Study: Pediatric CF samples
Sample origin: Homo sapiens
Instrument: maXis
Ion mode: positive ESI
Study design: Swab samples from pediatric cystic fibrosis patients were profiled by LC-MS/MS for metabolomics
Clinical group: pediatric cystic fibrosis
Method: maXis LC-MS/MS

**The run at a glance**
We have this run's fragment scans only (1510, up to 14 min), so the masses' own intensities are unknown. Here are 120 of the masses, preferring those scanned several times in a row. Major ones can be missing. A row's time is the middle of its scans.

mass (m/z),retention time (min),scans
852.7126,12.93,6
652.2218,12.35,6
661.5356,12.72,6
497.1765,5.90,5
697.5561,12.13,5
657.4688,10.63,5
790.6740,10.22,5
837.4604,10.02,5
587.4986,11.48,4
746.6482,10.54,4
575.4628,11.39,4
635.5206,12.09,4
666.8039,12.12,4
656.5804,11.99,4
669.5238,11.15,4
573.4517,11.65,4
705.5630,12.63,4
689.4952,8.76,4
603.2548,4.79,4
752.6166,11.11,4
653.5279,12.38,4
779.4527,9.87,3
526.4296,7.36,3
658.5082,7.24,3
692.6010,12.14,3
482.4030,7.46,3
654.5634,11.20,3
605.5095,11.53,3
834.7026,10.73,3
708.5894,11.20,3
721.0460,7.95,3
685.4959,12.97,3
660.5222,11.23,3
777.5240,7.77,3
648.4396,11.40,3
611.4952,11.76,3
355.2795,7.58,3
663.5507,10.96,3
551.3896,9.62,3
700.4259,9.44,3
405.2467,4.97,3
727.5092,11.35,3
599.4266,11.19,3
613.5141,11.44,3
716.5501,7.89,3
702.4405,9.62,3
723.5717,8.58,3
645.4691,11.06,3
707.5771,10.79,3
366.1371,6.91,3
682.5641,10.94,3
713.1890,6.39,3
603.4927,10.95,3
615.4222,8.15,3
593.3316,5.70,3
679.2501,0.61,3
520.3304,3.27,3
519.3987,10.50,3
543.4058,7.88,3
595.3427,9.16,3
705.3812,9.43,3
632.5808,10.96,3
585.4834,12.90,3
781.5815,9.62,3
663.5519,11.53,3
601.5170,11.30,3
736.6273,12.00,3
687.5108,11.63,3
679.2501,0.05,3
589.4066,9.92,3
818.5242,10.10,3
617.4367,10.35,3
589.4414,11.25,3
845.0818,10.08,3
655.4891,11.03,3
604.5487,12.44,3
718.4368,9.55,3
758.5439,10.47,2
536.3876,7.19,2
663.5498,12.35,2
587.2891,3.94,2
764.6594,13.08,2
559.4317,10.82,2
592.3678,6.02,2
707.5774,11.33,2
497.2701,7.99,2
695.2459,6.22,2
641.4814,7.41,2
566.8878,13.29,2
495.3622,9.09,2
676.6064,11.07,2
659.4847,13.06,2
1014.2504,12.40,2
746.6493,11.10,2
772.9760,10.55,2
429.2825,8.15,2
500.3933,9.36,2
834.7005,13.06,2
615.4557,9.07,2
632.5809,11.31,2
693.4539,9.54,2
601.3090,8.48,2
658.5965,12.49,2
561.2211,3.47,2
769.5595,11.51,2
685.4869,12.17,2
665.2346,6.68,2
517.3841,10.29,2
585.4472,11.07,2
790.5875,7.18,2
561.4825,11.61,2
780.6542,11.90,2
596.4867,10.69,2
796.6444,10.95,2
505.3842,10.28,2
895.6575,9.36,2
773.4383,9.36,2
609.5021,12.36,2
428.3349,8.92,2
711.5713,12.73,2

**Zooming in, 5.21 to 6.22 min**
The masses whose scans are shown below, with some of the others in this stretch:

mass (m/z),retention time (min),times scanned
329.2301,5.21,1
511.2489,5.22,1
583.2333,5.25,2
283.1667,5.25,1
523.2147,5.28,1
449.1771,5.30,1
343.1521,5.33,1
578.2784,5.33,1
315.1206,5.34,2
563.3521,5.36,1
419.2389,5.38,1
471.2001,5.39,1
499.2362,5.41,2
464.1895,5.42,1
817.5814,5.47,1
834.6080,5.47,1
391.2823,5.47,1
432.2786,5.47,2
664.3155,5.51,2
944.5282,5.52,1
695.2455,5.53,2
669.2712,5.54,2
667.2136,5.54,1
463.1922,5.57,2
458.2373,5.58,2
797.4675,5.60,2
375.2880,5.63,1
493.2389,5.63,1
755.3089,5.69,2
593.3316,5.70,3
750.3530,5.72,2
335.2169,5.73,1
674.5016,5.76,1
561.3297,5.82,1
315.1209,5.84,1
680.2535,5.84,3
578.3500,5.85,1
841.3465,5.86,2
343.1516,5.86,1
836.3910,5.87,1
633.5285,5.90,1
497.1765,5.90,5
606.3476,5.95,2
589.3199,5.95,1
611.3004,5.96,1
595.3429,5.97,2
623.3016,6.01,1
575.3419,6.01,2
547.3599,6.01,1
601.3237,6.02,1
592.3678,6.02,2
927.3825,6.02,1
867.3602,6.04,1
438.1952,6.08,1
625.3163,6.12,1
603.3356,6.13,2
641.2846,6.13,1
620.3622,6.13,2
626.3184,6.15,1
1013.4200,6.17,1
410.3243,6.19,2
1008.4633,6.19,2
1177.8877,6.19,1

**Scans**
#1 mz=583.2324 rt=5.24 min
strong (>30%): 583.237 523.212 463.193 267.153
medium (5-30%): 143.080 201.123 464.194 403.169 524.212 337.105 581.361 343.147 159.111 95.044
The ion is C26H40NaO13+. This scan alone may not settle the call.

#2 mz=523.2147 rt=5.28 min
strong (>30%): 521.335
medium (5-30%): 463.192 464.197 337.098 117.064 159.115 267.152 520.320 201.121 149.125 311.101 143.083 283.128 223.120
Mass differences fit C2H4O2 to 463.192.

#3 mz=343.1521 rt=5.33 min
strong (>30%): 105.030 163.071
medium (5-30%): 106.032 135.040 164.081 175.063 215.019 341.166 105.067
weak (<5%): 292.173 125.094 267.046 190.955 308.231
The ion is C20H23O5+. Some main peaks are unassigned, so the spectrum may be mixed.

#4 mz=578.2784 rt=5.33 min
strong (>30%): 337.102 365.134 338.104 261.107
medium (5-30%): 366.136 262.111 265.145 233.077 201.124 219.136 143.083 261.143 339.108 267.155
Best ion formula, uncertain: C26H44NO13+. Another ion of the same compound would help confirm this.

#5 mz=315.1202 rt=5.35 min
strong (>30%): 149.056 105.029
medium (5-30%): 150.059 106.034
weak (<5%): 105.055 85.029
The ion is C18H19O5+. Some main peaks are unassigned, so the spectrum may be mixed.

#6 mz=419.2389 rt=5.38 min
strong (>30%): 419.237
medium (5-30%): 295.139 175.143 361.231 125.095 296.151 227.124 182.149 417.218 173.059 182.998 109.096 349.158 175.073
Best ion formula, uncertain: C22H36NaO6+. Another ion of the same compound would help confirm this.

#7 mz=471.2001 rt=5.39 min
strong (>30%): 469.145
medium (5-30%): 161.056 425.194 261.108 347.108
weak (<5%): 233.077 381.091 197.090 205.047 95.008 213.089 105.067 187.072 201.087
Best ion formula, uncertain: C24H32NaO8+. This scan alone may not settle the call. Some main peaks are unassigned, so the spectrum may be mixed.

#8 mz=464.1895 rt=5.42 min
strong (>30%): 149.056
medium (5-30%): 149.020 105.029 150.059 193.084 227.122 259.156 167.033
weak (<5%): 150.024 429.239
The ion is C23H30NO9+. This scan alone may not settle the call. Some main peaks are unassigned, so the spectrum may be mixed.

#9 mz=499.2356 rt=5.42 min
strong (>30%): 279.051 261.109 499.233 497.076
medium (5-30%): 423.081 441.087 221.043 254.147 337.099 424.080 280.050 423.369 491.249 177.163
No confident match or formula.

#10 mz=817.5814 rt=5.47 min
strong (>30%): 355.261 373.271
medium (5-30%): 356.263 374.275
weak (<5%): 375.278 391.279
The ion is C48H81O10+.
Annotated peaks:
  355.261 C24H35O2+
  373.271 C24H37O3+

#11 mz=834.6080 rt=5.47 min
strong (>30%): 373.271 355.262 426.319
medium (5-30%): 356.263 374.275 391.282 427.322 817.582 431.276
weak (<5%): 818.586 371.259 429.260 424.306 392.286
The ion is C48H84NO10+.
Annotated peaks:
  355.262 C24H35O2+
  373.271 C24H37O3+
  391.282 C24H39O4+
  426.319 C24H44NO5+
  431.276 C26H39O5+
  817.582 C48H81O10+ (NH3 lost)

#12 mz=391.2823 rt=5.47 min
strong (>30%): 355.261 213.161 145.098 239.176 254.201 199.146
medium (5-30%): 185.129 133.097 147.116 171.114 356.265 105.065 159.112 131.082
The ion is C24H39O4+. This scan alone may not settle the call. Some main peaks are unassigned, so the spectrum may be mixed.

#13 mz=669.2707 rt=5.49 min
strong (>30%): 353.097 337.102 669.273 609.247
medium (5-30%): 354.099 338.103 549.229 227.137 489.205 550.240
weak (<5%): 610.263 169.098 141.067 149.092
Best ion formula, uncertain: C30H46NaO15+.
Annotated peaks:
  609.247 C28H42NaO13+ (C2H4O2 lost)
  669.273 precursor

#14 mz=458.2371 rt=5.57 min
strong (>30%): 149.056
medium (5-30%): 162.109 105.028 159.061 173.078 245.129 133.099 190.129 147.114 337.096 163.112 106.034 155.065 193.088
No confident match or formula.

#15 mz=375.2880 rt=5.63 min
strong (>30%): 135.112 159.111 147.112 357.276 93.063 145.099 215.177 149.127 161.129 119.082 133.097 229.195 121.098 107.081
The ion is C24H39O3+. Some main peaks are unassigned, so the spectrum may be mixed.

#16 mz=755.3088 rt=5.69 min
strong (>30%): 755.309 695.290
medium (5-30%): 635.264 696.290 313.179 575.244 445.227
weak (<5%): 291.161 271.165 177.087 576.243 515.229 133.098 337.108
Best ion formula, uncertain: C34H52NaO17+.
Annotated peaks:
  177.087 C9H14NaO2+
  313.179 C20H25O3+
  337.108 C20H17O5+
  445.227 C18H37O12+
  515.229 C19H40NaO14+
  575.244 C28H40NaO11+ (C6H12O6 lost)
  635.264 C30H44NaO13+ (C4H8O4 lost)
  755.309 precursor

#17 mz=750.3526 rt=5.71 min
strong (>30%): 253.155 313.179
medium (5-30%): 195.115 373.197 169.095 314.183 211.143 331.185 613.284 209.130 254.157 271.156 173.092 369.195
Best ion formula, uncertain: C34H56NO17+. Another ion of the same compound would help confirm this. Some main peaks are unassigned, so the spectrum may be mixed.

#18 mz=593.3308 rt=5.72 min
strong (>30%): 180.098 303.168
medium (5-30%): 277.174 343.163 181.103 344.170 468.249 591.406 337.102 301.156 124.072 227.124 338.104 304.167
[M+H]+ of C33H44N4O6; best candidate, uncertain: Urobilinogen, CCC1=C(C)C(Cc2[nH]c(Cc3[nH]c(CC4NC(=O)C(C)=C4CC)c(C)c3CCC(=O)O)c(CCC(=O)O)c2C)NC1=O.
Annotated peaks:
  227.124 C7H19N2O6+
  277.174 C12H25N2O5+
  303.168 C17H23N2O3+
  343.163 C19H23N2O4+
  468.249 C26H34N3O5+ (C7H11NO lost)
Ranked candidates for C33H44N4O6 [M+H]+:
  Urobilinogen, CCC1=C(C)C(Cc2[nH]c(Cc3[nH]c(CC4NC(=O)C(C)=C4CC)c(C)c3CCC(=O)O)c(CCC(=O)O)c2C)NC1=O 0.60
  CCC1=C(C)C(Cc2[nH]c(Cc3[nH]c(CC4NC(=O)C(CC)=C4C)c(C)c3CCC(=O)O)c(CCC(=O)O)c2C)NC1=O 0.06
  other 0.34

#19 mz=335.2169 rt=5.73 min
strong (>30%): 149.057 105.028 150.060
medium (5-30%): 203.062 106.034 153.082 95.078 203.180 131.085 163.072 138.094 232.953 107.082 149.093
Small ions: 131.085 C10H11+.

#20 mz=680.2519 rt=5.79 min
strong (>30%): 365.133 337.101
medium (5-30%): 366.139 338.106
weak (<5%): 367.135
Tentative formulas, best first: C32H42NO15+, score 0.59.

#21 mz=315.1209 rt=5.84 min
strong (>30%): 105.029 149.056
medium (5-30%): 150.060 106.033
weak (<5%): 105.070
The ion is C18H19O5+. This scan alone may not settle the call. Some main peaks are unassigned, so the spectrum may be mixed.

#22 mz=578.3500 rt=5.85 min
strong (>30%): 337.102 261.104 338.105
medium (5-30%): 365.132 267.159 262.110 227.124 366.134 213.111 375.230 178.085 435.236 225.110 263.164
Best ion formula, uncertain: C28H52NO11+. Another ion of the same compound would help confirm this.

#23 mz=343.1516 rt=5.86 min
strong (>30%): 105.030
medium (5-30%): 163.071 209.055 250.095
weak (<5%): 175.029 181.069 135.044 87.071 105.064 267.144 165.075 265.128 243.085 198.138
Best ion formula, uncertain: C20H23O5+. Some main peaks are unassigned, so the spectrum may be mixed.

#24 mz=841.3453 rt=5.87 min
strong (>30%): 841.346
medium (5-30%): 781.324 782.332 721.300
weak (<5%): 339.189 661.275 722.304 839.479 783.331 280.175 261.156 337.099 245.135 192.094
Best ion formula, uncertain: C38H58NaO19+. This scan alone may not settle the call.
Annotated peaks:
  245.135 C10H22NaO5+
  721.300 C34H50NaO15+ (C4H8O4 lost)
  781.324 C36H54NaO17+ (C2H4O2 lost)
  841.346 precursor

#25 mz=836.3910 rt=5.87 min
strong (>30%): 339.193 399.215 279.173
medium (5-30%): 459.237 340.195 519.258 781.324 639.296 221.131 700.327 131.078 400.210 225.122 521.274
Best ion formula, uncertain: C38H62NO19+. Another ion of the same compound would help confirm this.
Annotated peaks:
  221.131 C17H17+
  279.173 C20H23O+
  339.193 C22H27O3+
  399.215 C24H31O5+
  400.210 C23H30NO5+
  459.237 C26H35O7+
  519.258 C28H39O9+
  521.274 C28H41O9+
  639.296 C32H47O13+ (C6H15NO6 lost)

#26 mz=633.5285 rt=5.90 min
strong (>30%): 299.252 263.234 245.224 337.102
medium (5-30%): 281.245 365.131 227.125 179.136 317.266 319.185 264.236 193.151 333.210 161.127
No confident match or formula.

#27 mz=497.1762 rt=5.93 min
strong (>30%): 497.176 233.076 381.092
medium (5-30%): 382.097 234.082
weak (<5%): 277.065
Best ion formula, uncertain: C25H30NaO9+. This scan alone may not settle the call.

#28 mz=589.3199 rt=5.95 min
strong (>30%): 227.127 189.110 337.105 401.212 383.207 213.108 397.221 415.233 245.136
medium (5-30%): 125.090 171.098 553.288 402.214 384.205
The ion is C29H49O12+. This scan alone may not settle the call. Some main peaks are unassigned, so the spectrum may be mixed.

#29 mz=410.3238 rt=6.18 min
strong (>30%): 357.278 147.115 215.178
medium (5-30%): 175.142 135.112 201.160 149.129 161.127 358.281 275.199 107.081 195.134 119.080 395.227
The ion is C24H44NO4+. This scan alone may not settle the call. Some main peaks are unassigned, so the spectrum may be mixed.

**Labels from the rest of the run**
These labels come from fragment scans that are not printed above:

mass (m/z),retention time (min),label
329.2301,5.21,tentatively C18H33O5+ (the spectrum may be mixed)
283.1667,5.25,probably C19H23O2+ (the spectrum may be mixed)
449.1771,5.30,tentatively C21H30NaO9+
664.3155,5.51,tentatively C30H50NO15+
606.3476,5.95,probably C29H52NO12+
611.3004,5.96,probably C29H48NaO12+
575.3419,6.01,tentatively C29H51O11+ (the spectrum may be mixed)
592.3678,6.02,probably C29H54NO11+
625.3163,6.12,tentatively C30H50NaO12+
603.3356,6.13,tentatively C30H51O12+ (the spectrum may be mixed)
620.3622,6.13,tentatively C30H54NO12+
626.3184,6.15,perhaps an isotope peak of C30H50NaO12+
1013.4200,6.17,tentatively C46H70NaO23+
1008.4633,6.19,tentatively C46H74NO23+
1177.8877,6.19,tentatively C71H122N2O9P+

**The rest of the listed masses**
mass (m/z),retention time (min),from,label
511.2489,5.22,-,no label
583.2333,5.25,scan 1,probably C26H40NaO13+
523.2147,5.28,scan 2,no label
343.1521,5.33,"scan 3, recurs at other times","probably C20H23O5+ (the spectrum may be mixed) (perhaps background, or a peak's tail)"
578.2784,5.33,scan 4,tentatively C26H44NO13+
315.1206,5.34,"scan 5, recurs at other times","probably C18H19O5+ (the spectrum may be mixed) (perhaps background, or a peak's tail)"
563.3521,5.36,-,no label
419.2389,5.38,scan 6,tentatively C22H36NaO6+
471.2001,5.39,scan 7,tentatively C24H32NaO8+ (the spectrum may be mixed)
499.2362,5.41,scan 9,no label
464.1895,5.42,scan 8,probably C23H30NO9+ (the spectrum may be mixed)
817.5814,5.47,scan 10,C48H81O10+
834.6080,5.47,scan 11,C48H84NO10+
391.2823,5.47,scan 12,probably C24H39O4+ (the spectrum may be mixed)
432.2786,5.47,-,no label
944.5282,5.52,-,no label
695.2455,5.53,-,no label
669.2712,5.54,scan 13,tentatively C30H46NaO15+
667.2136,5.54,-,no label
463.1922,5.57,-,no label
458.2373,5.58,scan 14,no label
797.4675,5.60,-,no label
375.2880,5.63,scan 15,probably C24H39O3+ (the spectrum may be mixed)
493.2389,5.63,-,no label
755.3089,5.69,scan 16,tentatively C34H52NaO17+
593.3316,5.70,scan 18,"tentatively Urobilinogen, C33H44N4O6 [M+H]+"
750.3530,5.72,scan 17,tentatively C34H56NO17+ (the spectrum may be mixed)
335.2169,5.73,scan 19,no label
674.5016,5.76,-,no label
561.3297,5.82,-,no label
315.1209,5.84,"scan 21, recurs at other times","probably C18H19O5+ (the spectrum may be mixed) (perhaps background, or a peak's tail)"
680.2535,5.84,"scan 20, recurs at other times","no label (perhaps background, or a peak's tail)"
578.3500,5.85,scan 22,tentatively C28H52NO11+
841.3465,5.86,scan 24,tentatively C38H58NaO19+
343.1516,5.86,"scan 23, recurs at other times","tentatively C20H23O5+ (the spectrum may be mixed) (perhaps background, or a peak's tail)"
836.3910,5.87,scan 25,tentatively C38H62NO19+
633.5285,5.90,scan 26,no label
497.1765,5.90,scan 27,tentatively C25H30NaO9+
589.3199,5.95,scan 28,probably C29H49O12+ (the spectrum may be mixed)
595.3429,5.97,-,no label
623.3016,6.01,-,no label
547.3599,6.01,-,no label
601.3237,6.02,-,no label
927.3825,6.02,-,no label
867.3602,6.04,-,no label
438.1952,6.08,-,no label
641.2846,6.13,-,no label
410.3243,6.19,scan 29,probably C24H44NO4+ (the spectrum may be mixed)